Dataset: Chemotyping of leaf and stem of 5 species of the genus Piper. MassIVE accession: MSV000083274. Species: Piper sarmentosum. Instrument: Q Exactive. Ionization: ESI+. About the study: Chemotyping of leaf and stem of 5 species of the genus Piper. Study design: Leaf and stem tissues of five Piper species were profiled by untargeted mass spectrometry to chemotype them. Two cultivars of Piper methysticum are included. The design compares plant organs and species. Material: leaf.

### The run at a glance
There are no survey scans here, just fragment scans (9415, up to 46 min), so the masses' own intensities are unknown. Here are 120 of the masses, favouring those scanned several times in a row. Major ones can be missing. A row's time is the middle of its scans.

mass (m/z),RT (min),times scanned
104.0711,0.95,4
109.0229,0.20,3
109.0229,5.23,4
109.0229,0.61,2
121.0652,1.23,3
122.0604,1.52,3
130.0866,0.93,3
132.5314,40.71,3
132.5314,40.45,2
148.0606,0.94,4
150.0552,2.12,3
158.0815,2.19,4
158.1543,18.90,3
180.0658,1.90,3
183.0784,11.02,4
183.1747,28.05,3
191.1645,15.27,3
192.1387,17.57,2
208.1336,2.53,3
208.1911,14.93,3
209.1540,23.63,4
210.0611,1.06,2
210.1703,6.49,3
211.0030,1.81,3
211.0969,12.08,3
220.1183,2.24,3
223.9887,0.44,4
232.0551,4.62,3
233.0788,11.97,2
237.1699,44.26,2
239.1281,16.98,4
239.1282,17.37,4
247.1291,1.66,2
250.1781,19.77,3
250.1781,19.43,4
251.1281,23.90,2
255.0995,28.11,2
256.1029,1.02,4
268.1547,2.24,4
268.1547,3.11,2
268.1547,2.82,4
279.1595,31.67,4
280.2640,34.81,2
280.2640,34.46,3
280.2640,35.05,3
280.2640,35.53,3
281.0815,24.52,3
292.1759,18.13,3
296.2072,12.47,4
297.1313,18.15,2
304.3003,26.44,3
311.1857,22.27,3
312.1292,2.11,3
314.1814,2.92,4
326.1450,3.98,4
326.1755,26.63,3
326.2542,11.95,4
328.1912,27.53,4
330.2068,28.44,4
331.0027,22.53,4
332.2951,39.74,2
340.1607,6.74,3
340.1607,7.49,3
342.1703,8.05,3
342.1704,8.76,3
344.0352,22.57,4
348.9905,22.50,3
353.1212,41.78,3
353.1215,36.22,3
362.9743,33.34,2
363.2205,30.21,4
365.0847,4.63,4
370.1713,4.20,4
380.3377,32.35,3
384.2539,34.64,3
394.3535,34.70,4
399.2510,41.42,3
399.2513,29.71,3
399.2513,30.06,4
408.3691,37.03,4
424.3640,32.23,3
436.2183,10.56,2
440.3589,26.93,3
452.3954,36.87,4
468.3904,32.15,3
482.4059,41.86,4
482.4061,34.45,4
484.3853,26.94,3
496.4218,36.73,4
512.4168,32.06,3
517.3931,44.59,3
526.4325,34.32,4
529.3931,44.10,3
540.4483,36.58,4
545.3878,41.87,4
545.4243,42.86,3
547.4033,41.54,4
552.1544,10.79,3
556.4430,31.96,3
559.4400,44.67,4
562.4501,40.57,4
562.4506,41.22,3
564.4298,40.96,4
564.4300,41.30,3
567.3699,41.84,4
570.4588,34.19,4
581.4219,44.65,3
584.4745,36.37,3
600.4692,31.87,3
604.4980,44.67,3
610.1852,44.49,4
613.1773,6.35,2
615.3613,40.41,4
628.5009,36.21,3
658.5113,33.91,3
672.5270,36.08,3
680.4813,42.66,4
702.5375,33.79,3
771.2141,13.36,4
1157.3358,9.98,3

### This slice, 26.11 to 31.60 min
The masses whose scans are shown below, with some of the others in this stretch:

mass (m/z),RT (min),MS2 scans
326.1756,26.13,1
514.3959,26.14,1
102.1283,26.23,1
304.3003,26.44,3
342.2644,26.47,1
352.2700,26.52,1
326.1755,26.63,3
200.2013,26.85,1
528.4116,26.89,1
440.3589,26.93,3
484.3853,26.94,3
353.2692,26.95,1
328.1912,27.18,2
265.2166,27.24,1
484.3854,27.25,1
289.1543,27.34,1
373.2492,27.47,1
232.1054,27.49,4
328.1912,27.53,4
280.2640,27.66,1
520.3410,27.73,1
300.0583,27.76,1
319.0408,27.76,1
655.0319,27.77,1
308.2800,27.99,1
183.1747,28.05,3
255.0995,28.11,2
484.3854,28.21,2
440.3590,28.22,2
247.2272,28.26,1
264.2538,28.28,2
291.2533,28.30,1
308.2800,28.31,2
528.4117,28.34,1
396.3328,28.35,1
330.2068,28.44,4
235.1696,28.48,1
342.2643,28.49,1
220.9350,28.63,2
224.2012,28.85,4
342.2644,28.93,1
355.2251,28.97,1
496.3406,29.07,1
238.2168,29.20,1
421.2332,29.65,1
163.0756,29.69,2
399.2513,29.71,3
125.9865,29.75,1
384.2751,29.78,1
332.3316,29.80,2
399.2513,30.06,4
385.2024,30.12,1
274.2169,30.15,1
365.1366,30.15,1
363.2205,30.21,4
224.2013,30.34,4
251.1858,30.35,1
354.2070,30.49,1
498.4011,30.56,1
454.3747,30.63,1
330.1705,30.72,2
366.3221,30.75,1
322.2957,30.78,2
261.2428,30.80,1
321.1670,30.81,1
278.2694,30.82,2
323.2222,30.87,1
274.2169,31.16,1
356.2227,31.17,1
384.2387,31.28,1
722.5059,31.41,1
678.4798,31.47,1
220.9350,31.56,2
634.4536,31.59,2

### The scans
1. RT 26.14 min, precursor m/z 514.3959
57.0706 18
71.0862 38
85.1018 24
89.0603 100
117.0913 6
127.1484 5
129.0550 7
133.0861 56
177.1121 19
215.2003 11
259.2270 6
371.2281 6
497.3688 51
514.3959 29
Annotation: Ion C25H56NO9+, likely [M+NH4]+ of C25H52O9; structure open. Confidence 0.93. Class: Organooxygen compounds.
Chance of each structure for C25H52O9 [M+NH4]+: CCCCCCCCCOCCOCCOCCOCCOCCOCCOCCOCCO, p=0.46; CC(C)CCCCCCOCCOCCOCCOCCOCCOCCOCCOCCO (in silico), p=0.03; none of these, p=0.51
Annotated peaks: 57.0706 C4H9+; 71.0862 C5H11+; 85.1018 C6H13+; 89.0603 C4H9O2+; 117.0913 C6H13O2+; 127.1484 C9H19+; 129.0550 C6H9O3+; 133.0861 C6H13O3+; 177.1121 C8H17O4+; 215.2003 C13H27O2+; 259.2270 C15H31O3+; 371.2281 C16H35O9+ (C9H21N lost); 497.3688 C25H53O9+ (NH3 lost); 514.3959 precursor

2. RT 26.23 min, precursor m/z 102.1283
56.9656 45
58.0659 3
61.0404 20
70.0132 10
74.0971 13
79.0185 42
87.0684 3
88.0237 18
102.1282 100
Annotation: Tentative composition C6H16N+. Some main peaks are unassigned, so the spectrum may be mixed.

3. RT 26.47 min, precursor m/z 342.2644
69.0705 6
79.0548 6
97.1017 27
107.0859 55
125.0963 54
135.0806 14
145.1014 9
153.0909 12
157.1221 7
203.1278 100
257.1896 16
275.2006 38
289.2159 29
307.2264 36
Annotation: Composition C19H36NO4+; not identified further. Confidence 0.98.
Annotated peaks: 69.0705 C5H9+; 79.0548 C6H7+; 97.1017 C7H13+; 107.0859 C8H11+; 125.0963 C8H13O+; 135.0806 C9H11O+; 145.1014 C11H13+; 153.0909 C9H13O2+ (C10H23NO2 lost); 157.1221 C9H17O2+ (C10H19NO2 lost); 203.1278 C10H19O4+ (C9H17N lost); 257.1896 C18H25O+; 275.2006 C18H27O2+; 289.2159 C19H29O2+ (2 H2O + NH3 lost); 307.2264 C19H31O3+ (H2O + NH3 lost)

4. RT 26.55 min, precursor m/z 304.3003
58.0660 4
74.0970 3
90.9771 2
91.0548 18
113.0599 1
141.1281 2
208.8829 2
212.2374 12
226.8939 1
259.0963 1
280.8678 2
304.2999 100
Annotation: [M]+ of C21H38N: Benzododecinium, CCCCCCCCCCCC[N+](C)(C)Cc1ccccc1, or an isomer much like it. Confidence 0.92. Class: Benzene and substituted derivatives. A better scan would help confirm this.
Annotated peaks: 58.0660 C3H8N+; 74.0970 C4H12N+; 91.0548 C7H7+; 212.2374 C14H30N+ (C7H8 lost); 304.2999 precursor

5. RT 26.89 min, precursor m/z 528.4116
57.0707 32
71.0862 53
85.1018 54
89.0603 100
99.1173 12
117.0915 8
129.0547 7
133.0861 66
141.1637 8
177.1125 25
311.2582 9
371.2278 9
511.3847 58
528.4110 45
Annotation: Ion C26H58NO9+, likely [M+NH4]+ of C26H54O9; structure open. Confidence 0.98. Class: Organooxygen compounds.
Chance of each structure for C26H54O9 [M+NH4]+: CCCCCCCCCCOCCOCCOCCOCCOCCOCCOCCOCCO, p=0.51; none of these, p=0.49
Annotated peaks: 57.0707 C4H9+; 71.0862 C5H11+; 85.1018 C6H13+; 89.0603 C4H9O2+; 99.1173 C7H15+; 117.0915 C6H13O2+; 129.0547 C6H9O3+; 133.0861 C6H13O3+; 141.1637 C10H21+; 177.1125 C8H17O4+; 371.2278 C16H35O9+ (C10H23N lost); 511.3847 C26H55O9+ (NH3 lost); 528.4110 precursor

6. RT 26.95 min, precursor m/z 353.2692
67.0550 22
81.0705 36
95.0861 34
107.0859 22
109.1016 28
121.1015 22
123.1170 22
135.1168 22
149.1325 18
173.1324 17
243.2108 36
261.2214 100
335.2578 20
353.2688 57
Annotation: Composition C21H37O4+; not identified further. Confidence 1.00. Class: Fatty Acyls.
Annotated peaks: 67.0550 C5H7+; 81.0705 C6H9+; 95.0861 C7H11+; 107.0859 C8H11+; 109.1016 C8H13+; 121.1015 C9H13+; 123.1170 C9H15+; 135.1168 C10H15+; 149.1325 C11H17+; 173.1324 C13H17+; 243.2108 C18H27+; 261.2214 C18H29O+ (C3H8O3 lost); 335.2578 C21H35O3+ (H2O lost); 353.2688 precursor

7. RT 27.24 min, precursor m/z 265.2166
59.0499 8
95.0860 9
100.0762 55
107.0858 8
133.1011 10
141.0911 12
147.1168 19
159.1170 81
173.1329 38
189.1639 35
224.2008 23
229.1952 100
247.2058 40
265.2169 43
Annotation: Composition C17H29O2+; not identified further. Confidence 0.99.
Annotated peaks: 59.0499 C3H7O+; 95.0860 C7H11+ (C10H18O2 lost); 107.0858 C8H11+ (C9H18O2 lost); 133.1011 C10H13+ (C7H16O2 lost); 141.0911 C8H13O2+ (C9H16 lost); 147.1168 C11H15+ (C6H14O2 lost); 189.1639 C14H21+ (C3H8O2 lost); 229.1952 C17H25+ (2 H2O lost); 247.2058 C17H27O+ (H2O lost); 265.2169 precursor

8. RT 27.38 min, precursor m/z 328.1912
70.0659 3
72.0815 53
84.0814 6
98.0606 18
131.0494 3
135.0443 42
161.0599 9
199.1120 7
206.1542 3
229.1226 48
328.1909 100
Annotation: Composition C20H26NO3+; not identified further. Confidence 1.00. Class: Benzodioxoles.
Annotated peaks: 70.0659 C4H8N+; 72.0815 C4H10N+; 84.0814 C5H10N+; 98.0606 C5H8NO+; 131.0494 C9H7O+ (C11H19NO2 lost); 135.0443 C8H7O2+ (C12H19NO lost); 161.0599 C10H9O2+ (C10H17NO lost); 199.1120 C14H15O+ (C6H11NO2 lost); 206.1542 C13H20NO+ (C7H6O2 lost); 229.1226 C15H17O2+ (C5H9NO lost); 328.1909 precursor

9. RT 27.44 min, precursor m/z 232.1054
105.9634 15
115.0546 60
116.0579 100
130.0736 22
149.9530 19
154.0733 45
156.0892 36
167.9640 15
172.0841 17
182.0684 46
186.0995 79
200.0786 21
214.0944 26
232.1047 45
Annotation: Composition C14H15O3+; not identified further. The selected precursor is its M+1 isotope peak.

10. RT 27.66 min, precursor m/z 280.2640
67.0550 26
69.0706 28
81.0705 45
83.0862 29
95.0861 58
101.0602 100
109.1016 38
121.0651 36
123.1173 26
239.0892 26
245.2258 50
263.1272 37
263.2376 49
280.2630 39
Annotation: Composition C18H34NO+; not identified further. Confidence 0.95.
Annotated peaks: 67.0550 C5H7+; 69.0706 C5H9+; 81.0705 C6H9+ (C12H25NO lost); 83.0862 C6H11+ (C12H23NO lost); 95.0861 C7H11+ (C11H23NO lost); 109.1016 C8H13+ (C10H21NO lost); 121.0651 C8H9O+; 123.1173 C9H15+ (C9H19NO lost); 245.2258 C18H29+ (H2O + NH3 lost); 263.2376 C18H31O+ (NH3 lost); 280.2630 precursor

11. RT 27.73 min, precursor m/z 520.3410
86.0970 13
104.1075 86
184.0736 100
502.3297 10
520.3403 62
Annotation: LPC 18:2, C26H50NO7P, [M+H]+; lysophosphatidylcholine by its class-specific fragments.
Annotated peaks: 86.0970 C5H12N+; 104.1075 C5H14NO+; 184.0736 C5H15NO4P+; 502.3297 C26H49NO6P+ (H2O lost); 520.3403 precursor

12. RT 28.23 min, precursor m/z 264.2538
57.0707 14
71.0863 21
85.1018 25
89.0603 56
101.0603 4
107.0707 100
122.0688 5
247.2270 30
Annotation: Ion C14H34NO3+, likely [M+NH4]+ of C14H30O3; structure open. Confidence 0.91.
Chance of each structure for C14H30O3 [M+NH4]+: 2-(2-decoxyethoxy)ethanol, CCCCCCCCCCOCCOCCO, p=0.42; 2-[2-(8-methylnonoxy)ethoxy]ethanol, CC(C)CCCCCCCOCCOCCO, p=0.05; 2-[2-(3-methylnonoxy)ethoxy]ethanol, CCCCCCC(C)CCOCCOCCO, p=0.04; 2-[2-(7-methylnonoxy)ethoxy]ethanol, CCC(C)CCCCCCOCCOCCO, p=0.03; none of these, p=0.46
Annotated peaks: 57.0707 C4H9+; 71.0863 C5H11+; 85.1018 C6H13+; 101.0603 C5H9O2+; 107.0707 C4H11O3+ (C10H23N lost); 247.2270 C14H31O3+ (NH3 lost)

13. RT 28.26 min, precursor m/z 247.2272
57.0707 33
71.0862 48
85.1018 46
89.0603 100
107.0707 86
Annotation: Appears at about the same time as scan 12, and together they fit one molecule, C14H30O3, as [M+NH4]+ there and [M+H]+ here. Tentatively 2-(2-decoxyethoxy)ethanol, CCCCCCCCCCOCCOCCO or a related isomer (C14H30O3, [M+H]+). Confidence 0.69. Class: Organooxygen compounds.
Annotated peaks: 57.0707 C4H9+ (C10H22O3 lost); 71.0862 C5H11+ (C9H20O3 lost); 85.1018 C6H13+ (C8H18O3 lost); 107.0707 C4H11O3+ (C10H20 lost)

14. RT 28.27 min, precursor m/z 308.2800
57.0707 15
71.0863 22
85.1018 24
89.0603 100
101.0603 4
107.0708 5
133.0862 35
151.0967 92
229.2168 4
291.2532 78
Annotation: Ion C16H38NO4+, likely [M+NH4]+ of C16H34O4; structure open. Confidence 0.96. Class: Organooxygen compounds.
Chance of each structure for C16H34O4 [M+NH4]+: 2-[2-(2-decoxyethoxy)ethoxy]ethanol, CCCCCCCCCCOCCOCCOCCO, p=0.49; 2-[2-[2-(8-methylnonoxy)ethoxy]ethoxy]ethanol, CC(C)CCCCCCCOCCOCCOCCO, p=0.14; 2-[2-[2-(3-methylnonoxy)ethoxy]ethoxy]ethanol, CCCCCCC(C)CCOCCOCCOCCO, p=0.06; 2-[2-[2-(7-methylnonoxy)ethoxy]ethoxy]ethanol, CCC(C)CCCCCCOCCOCCOCCO, p=0.04; none of these, p=0.27
Annotated peaks: 57.0707 C4H9+; 71.0863 C5H11+; 85.1018 C6H13+; 101.0603 C5H9O2+; 107.0708 C4H11O3+; 151.0967 C6H15O4+ (C10H23N lost); 229.2168 C14H29O2+; 291.2532 C16H35O4+ (NH3 lost)

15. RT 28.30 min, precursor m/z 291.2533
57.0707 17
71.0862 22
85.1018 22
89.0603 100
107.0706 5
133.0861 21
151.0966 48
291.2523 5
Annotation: Elutes with scan 14, and together they fit one molecule, C16H34O4, as [M+NH4]+ there and [M+H]+ here. [M+H]+ of C16H34O4; probably 2-[2-(2-decoxyethoxy)ethoxy]ethanol, CCCCCCCCCCOCCOCCOCCO or a near isomer. Confidence 0.73. Class: Organooxygen compounds.
Annotated peaks: 57.0707 C4H9+; 71.0862 C5H11+; 85.1018 C6H13+; 107.0706 C4H11O3+ (C12H24O lost); 151.0966 C6H15O4+ (C10H20 lost); 291.2523 precursor

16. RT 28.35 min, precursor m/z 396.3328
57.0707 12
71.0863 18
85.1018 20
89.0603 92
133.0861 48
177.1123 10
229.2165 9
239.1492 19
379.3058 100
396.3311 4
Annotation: Ion C20H46NO6+, likely [M+NH4]+ of C20H42O6; structure open. Confidence 0.98. Class: Organooxygen compounds.
Chance of each structure for C20H42O6 [M+NH4]+: 2-[2-[2-[2-(2-decoxyethoxy)ethoxy]ethoxy]ethoxy]ethanol, CCCCCCCCCCOCCOCCOCCOCCOCCO, p=0.52; CCCCC(C)CCCCOCCOCCOCCOCCOCCO, p=0.06; CCCCCCC(C)CCOCCOCCOCCOCCOCCO, p=0.05; CC(C)CCCCCCCOCCOCCOCCOCCOCCO, p=0.04; CCCCCC(C)CCCOCCOCCOCCOCCOCCO, p=0.04; none of these, p=0.29
Annotated peaks: 57.0707 C4H9+; 71.0863 C5H11+; 85.1018 C6H13+; 89.0603 C4H9O2+; 133.0861 C6H13O3+; 177.1123 C8H17O4+; 239.1492 C10H23O6+ (C10H23N lost); 379.3058 C20H43O6+ (NH3 lost); 396.3311 precursor

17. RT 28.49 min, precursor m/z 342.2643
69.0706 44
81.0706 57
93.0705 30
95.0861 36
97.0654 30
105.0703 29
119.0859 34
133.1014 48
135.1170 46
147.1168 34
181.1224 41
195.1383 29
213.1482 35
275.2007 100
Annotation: Ion C19H36NO4+, likely [M+NH4]+ of C19H32O4; structure open. Confidence 0.98.
Annotated peaks: 69.0706 C5H9+; 81.0706 C6H9+; 93.0705 C7H9+; 95.0861 C7H11+; 97.0654 C6H9O+; 105.0703 C8H9+; 119.0859 C9H11+; 133.1014 C10H13+; 135.1170 C10H15+; 147.1168 C11H15+; 181.1224 C11H17O2+ (C8H19NO2 lost); 195.1383 C12H19O2+ (C7H17NO2 lost); 213.1482 C12H21O3+ (C7H15NO lost); 275.2007 C18H27O2+

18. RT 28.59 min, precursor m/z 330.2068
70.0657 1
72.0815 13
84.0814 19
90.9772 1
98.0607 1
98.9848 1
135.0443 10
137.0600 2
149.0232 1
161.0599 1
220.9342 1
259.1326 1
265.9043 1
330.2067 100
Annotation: Ion C20H28NO3+, likely [M+H]+ of C20H27NO3; structure open. Confidence 0.98. Class: Benzodioxoles.
Chance of each structure for C20H27NO3 [M+H]+: Piperamide-C9:1, O=C(CCCCCCC=Cc1ccc2c(c1)OCO2)N1CCCC1, p=0.50; none of these, p=0.50
Annotated peaks: 70.0657 C4H8N+; 72.0815 C4H10N+; 84.0814 C5H10N+; 98.0607 C5H8NO+; 135.0443 C8H7O2+ (C12H21NO lost); 137.0600 C8H9O2+ (C12H19NO lost); 149.0232 C8H5O3+ (C12H23N lost); 161.0599 C10H9O2+ (C10H19NO lost); 259.1326 C16H19O3+ (C4H9N lost); 330.2067 precursor

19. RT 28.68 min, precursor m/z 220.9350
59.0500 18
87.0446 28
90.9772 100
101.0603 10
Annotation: No confident formula. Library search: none.

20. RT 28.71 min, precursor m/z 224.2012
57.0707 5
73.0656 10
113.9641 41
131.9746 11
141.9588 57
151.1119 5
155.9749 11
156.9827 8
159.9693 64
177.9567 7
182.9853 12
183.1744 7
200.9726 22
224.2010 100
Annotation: Composition C14H26NO+; not identified further. Some main peaks are unassigned, so the spectrum may be mixed.

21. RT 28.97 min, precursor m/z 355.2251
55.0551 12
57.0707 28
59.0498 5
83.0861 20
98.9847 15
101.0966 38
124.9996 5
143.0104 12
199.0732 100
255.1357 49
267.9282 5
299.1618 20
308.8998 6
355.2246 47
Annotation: Ion C16H36O6P+, likely [M+H]+ of C16H35O6P; structure open. Confidence 0.98. Class: Organic phosphoric acids and derivatives.
Chance of each structure for C16H35O6P [M+H]+: CCCCOCCOP(=O)(OCCCC)OCCOCCCC (in silico), p=0.22; none of these, p=0.78
Annotated peaks: 55.0551 C4H7+; 57.0707 C4H9+; 59.0498 C3H7O+; 83.0861 C6H11+; 98.9847 H4O4P+; 101.0966 C6H13O+; 124.9996 C2H6O4P+; 143.0104 C2H8O5P+; 199.0732 C6H16O5P+ (C10H20O lost); 255.1357 C10H24O5P+ (C6H12O lost); 299.1618 C12H28O6P+ (C4H8 lost); 355.2246 precursor

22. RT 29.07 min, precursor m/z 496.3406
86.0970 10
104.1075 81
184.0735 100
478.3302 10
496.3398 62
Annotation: Level 3: LPC 16:0 | C24H50NO7P | [M+H]+.
Annotated peaks: 86.0970 C5H12N+; 104.1075 C5H14NO+; 184.0735 C5H15NO4P+; 478.3302 C24H49NO6P+ (H2O lost); 496.3398 precursor

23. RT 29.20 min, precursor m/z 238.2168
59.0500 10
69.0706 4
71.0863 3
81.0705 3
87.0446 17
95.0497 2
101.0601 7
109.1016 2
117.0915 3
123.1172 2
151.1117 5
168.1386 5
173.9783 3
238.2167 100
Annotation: Tentative composition C15H28NO+. Confidence 0.58.
Annotated peaks: 59.0500 C3H7O+ (C12H21N lost); 69.0706 C5H9+ (C10H19NO lost); 71.0863 C5H11+ (C10H17NO lost); 81.0705 C6H9+ (C9H19NO lost); 95.0497 C6H7O+ (C9H21N lost); 109.1016 C8H13+ (C7H15NO lost); 123.1172 C9H15+ (C6H13NO lost); 151.1117 C10H15O+ (C5H13N lost); 168.1386 C10H18NO+ (C5H10 lost); 238.2167 precursor

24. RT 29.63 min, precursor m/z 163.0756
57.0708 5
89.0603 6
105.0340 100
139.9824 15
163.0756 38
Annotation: Composition C10H11O2+; not identified further. Confidence 0.98.
Annotated peaks: 105.0340 C7H5O+ (C3H6O lost); 163.0756 precursor

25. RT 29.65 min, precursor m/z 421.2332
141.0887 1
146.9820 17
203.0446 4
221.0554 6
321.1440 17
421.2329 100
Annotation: Ion C18H39NaO7P+, likely [M+Na]+ of C18H39O7P; structure open. Confidence 1.00. Class: Organic phosphoric acids and derivatives.
Chance of each structure for C18H39O7P [M+Na]+: Tri(butoxyethyl)phosphate, CCCCOCCOP(=O)(OCCOCCCC)OCCOCCCC, p=0.17; none of these, p=0.83
Annotated peaks: 141.0887 C6H14NaO2+; 146.9820 C2H5NaO4P+; 203.0446 C6H13NaO4P+; 221.0554 C6H15NaO5P+; 321.1440 C12H27NaO6P+ (C6H12O lost); 421.2329 precursor

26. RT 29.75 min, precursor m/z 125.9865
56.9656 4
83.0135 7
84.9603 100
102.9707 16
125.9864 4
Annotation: Reads as calcium adduct ion (CaC3H4NO2+). Confidence 0.65.

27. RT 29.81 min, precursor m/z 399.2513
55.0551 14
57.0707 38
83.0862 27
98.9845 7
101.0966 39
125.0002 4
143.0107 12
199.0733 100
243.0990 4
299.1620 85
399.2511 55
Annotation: Comes out with scan 25, and together they fit one molecule, C18H39O7P, as [M+Na]+ there and [M+H]+ here. Tri(butoxyethyl)phosphate, C18H39O7P, [M+H]+, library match (level 2). SMILES C(CC)COCCOP(=O)(OCCOCCCC)OCCOCCCC. Class: Organic phosphoric acids and derivatives.
Annotated peaks: 55.0551 C4H7+; 57.0707 C4H9+; 83.0862 C6H11+; 98.9845 H4O4P+; 101.0966 C6H13O+; 125.0002 C2H6O4P+; 143.0107 C2H8O5P+; 199.0733 C6H16O5P+; 243.0990 C8H20O6P+ (C10H20O lost); 299.1620 C12H28O6P+ (C6H12O lost); 399.2511 precursor

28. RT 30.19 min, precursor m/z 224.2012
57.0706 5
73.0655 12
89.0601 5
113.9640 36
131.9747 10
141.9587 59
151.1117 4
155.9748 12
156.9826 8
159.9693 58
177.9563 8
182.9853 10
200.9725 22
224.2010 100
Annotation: Composition C14H26NO+; not identified further. Some main peaks are unassigned, so the spectrum may be mixed.

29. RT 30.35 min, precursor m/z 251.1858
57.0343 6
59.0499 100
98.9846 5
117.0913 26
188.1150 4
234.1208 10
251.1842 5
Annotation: Tentatively Tetrapropylene glycol, CC(O)COC(C)COC(C)COC(C)CO or a related isomer (C12H26O5, [M+H]+). Confidence 0.52. Class: Organooxygen compounds.
Chance of each structure for C12H26O5 [M+H]+: Tetrapropylene glycol, CC(O)COC(C)COC(C)COC(C)CO, p=0.47; CC(O)COCC(C)OC(C)COCC(C)O, p=0.07; 1-[2-[2-(2-hydroxypropoxy)propoxy]propoxy]propan-2-ol, CC(O)COCC(C)OCC(C)OCC(C)O, p=0.06; 3-[3-[3-(3-hydroxypropoxy)propoxy]propoxy]propan-1-ol, OCCCOCCCOCCCOCCCO, p=0.04; none of these, p=0.36
Annotated peaks: 57.0343 C3H5O+; 59.0499 C3H7O+ (C9H20O4 lost); 117.0913 C6H13O2+ (C6H14O3 lost); 251.1842 precursor

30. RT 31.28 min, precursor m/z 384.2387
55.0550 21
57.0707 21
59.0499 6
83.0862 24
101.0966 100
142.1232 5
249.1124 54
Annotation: Tentatively Bis(2-butoxyethyl) phthalate, CCCCOCCOC(=O)c1ccccc1C(=O)OCCOCCCC (C20H30O6, [M+NH4]+). Confidence 0.69. Class: Benzene and substituted derivatives.
Chance of each structure for C20H30O6 [M+NH4]+: Bis(2-butoxyethyl) phthalate, CCCCOCCOC(=O)c1ccccc1C(=O)OCCOCCCC, p=0.69; bis(2-butoxyethyl) benzene-1,4-dicarboxylate, CCCCOCCOC(=O)c1ccc(C(=O)OCCOCCCC)cc1, p=0.04; none of these, p=0.27
Annotated peaks: 55.0550 C4H7+; 57.0707 C4H9+; 59.0499 C3H7O+; 83.0862 C6H11+; 101.0966 C6H13O+

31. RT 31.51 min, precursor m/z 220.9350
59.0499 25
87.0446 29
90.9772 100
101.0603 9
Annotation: No confident formula. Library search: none.

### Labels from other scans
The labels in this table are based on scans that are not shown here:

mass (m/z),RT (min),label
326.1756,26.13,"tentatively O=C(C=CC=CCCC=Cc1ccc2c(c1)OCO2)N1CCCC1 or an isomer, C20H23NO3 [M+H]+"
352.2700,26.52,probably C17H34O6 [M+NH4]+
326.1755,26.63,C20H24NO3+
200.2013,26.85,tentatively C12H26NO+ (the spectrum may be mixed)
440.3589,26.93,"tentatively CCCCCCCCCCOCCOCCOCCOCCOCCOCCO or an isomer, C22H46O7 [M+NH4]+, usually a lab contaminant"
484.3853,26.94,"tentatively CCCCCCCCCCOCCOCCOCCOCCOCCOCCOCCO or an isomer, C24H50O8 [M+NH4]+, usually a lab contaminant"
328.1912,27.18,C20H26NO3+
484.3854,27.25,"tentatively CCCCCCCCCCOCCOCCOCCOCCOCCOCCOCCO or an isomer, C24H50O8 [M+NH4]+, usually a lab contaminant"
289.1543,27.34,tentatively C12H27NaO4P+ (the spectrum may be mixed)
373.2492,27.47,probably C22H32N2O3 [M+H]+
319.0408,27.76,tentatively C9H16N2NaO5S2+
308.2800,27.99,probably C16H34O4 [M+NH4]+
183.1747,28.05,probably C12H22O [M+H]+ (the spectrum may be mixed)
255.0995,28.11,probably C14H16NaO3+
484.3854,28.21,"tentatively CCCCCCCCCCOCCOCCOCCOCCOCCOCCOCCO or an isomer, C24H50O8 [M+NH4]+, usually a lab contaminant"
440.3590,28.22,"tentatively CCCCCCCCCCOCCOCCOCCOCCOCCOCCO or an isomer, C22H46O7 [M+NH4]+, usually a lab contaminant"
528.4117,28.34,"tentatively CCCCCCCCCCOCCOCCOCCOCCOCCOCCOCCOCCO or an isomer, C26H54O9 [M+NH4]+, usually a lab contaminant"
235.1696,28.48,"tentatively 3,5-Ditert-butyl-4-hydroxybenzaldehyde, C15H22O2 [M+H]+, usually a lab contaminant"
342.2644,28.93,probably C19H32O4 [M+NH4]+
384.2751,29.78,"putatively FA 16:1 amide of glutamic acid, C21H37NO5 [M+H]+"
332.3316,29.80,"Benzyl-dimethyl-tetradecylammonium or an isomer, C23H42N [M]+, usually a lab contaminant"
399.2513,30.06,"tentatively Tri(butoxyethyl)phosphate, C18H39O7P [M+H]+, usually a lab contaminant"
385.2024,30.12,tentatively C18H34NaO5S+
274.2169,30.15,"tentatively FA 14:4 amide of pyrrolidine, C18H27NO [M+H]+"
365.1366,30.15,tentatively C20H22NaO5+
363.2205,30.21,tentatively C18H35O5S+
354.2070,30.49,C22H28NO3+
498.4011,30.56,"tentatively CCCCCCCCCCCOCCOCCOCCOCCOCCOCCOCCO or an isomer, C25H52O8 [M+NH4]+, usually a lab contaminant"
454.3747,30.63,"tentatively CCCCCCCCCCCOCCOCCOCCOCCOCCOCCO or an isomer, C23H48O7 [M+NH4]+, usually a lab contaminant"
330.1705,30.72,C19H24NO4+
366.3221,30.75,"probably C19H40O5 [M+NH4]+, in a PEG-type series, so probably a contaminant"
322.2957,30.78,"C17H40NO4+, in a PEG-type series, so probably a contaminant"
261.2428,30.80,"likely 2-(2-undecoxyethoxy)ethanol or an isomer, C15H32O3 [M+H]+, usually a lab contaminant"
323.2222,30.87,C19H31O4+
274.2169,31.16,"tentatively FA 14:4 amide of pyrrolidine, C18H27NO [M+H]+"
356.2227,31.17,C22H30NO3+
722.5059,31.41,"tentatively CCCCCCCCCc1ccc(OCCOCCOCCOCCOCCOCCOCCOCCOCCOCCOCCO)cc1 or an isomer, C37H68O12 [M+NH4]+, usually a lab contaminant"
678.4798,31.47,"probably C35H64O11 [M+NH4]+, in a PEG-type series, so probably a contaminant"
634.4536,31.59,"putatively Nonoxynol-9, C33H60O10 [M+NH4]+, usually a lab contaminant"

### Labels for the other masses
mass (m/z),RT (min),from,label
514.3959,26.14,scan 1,probably C25H52O9 [M+NH4]+
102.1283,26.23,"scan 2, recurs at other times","tentatively C6H16N+ (the spectrum may be mixed) (perhaps background, or a peak's tail)"
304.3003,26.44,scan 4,"likely Benzododecinium or an isomer, C21H38N [M]+, usually a lab contaminant"
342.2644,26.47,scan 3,C19H36NO4+
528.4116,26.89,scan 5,probably C26H54O9 [M+NH4]+
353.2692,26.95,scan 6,C21H37O4+
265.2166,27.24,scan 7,C17H29O2+
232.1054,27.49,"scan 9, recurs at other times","perhaps an isotope peak of C14H15O3+ (perhaps background, or a peak's tail)"
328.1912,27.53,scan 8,C20H26NO3+
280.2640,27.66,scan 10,C18H34NO+
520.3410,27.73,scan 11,"LPC 18:2, C26H50NO7P [M+H]+"
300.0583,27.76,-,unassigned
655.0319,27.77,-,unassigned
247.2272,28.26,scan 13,"tentatively 2-(2-decoxyethoxy)ethanol or an isomer, C14H30O3 [M+H]+, usually a lab contaminant"
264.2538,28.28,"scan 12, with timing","probably [M+NH4]+ of the molecule that gives 247.2272 (tentatively 2-(2-decoxyethoxy)ethanol or an isomer), usually a lab contaminant"
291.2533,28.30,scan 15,"likely 2-[2-(2-decoxyethoxy)ethoxy]ethanol or an isomer, C16H34O4 [M+H]+, usually a lab contaminant"
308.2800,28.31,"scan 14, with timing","probably [M+NH4]+ of the molecule that gives 291.2533 (likely 2-[2-(2-decoxyethoxy)ethoxy]ethanol or an isomer), usually a lab contaminant"
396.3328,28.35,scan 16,probably C20H42O6 [M+NH4]+
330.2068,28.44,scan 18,probably C20H27NO3 [M+H]+
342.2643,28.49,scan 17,probably C19H32O4 [M+NH4]+
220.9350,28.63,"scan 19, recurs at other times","unassigned (perhaps background, or a peak's tail)"
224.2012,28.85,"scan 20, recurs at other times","probably C14H26NO+ (the spectrum may be mixed) (perhaps background, or a peak's tail)"
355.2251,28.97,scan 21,probably C16H35O6P [M+H]+
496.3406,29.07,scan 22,"LPC 16:0, C24H50NO7P [M+H]+"
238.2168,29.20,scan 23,tentatively C15H28NO+
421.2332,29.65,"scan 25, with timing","probably [M+Na]+ of the molecule that gives 399.2513 (putatively Tri(butoxyethyl)phosphate), usually a lab contaminant"
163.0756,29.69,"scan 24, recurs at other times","C10H11O2+ (perhaps background, or a peak's tail)"
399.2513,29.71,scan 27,"putatively Tri(butoxyethyl)phosphate, C18H39O7P [M+H]+, usually a lab contaminant"
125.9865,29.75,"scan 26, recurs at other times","probably a calcium adduct ion (perhaps background, or a peak's tail)"
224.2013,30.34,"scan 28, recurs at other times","probably C14H26NO+ (the spectrum may be mixed) (perhaps background, or a peak's tail)"
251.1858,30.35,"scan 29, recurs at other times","tentatively Tetrapropylene glycol or an isomer, C12H26O5 [M+H]+, usually a lab contaminant (perhaps background, or a peak's tail)"
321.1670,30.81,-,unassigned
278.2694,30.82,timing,"probably [M+NH4]+ of the molecule that gives 261.2428 (likely 2-(2-undecoxyethoxy)ethanol or an isomer), usually a lab contaminant"
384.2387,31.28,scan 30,"tentatively Bis(2-butoxyethyl) phthalate, C20H30O6 [M+NH4]+, usually a lab contaminant"
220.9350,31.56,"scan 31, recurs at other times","unassigned (perhaps background, or a peak's tail)"

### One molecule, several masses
- At 28.26 min, 2 masses probably come from one molecule, tentatively 2-(2-decoxyethoxy)ethanol or an isomer (C14H30O3), usually a lab contaminant: 247.2272 [M+H]+ and 264.2538 [M+NH4]+.
- At 28.30 min, 2 masses probably come from one molecule, likely 2-[2-(2-decoxyethoxy)ethoxy]ethanol or an isomer (C16H34O4), usually a lab contaminant: 291.2533 [M+H]+ and 308.2800 [M+NH4]+.
- At 29.71 min, 2 masses probably come from one molecule, putatively Tri(butoxyethyl)phosphate (C18H39O7P), usually a lab contaminant: 399.2513 [M+H]+ and 421.2332 [M+Na]+.
- At 30.80 min, 2 masses probably come from one molecule, likely 2-(2-undecoxyethoxy)ethanol or an isomer (C15H32O3), usually a lab contaminant: 261.2428 [M+H]+ and 278.2694 [M+NH4]+.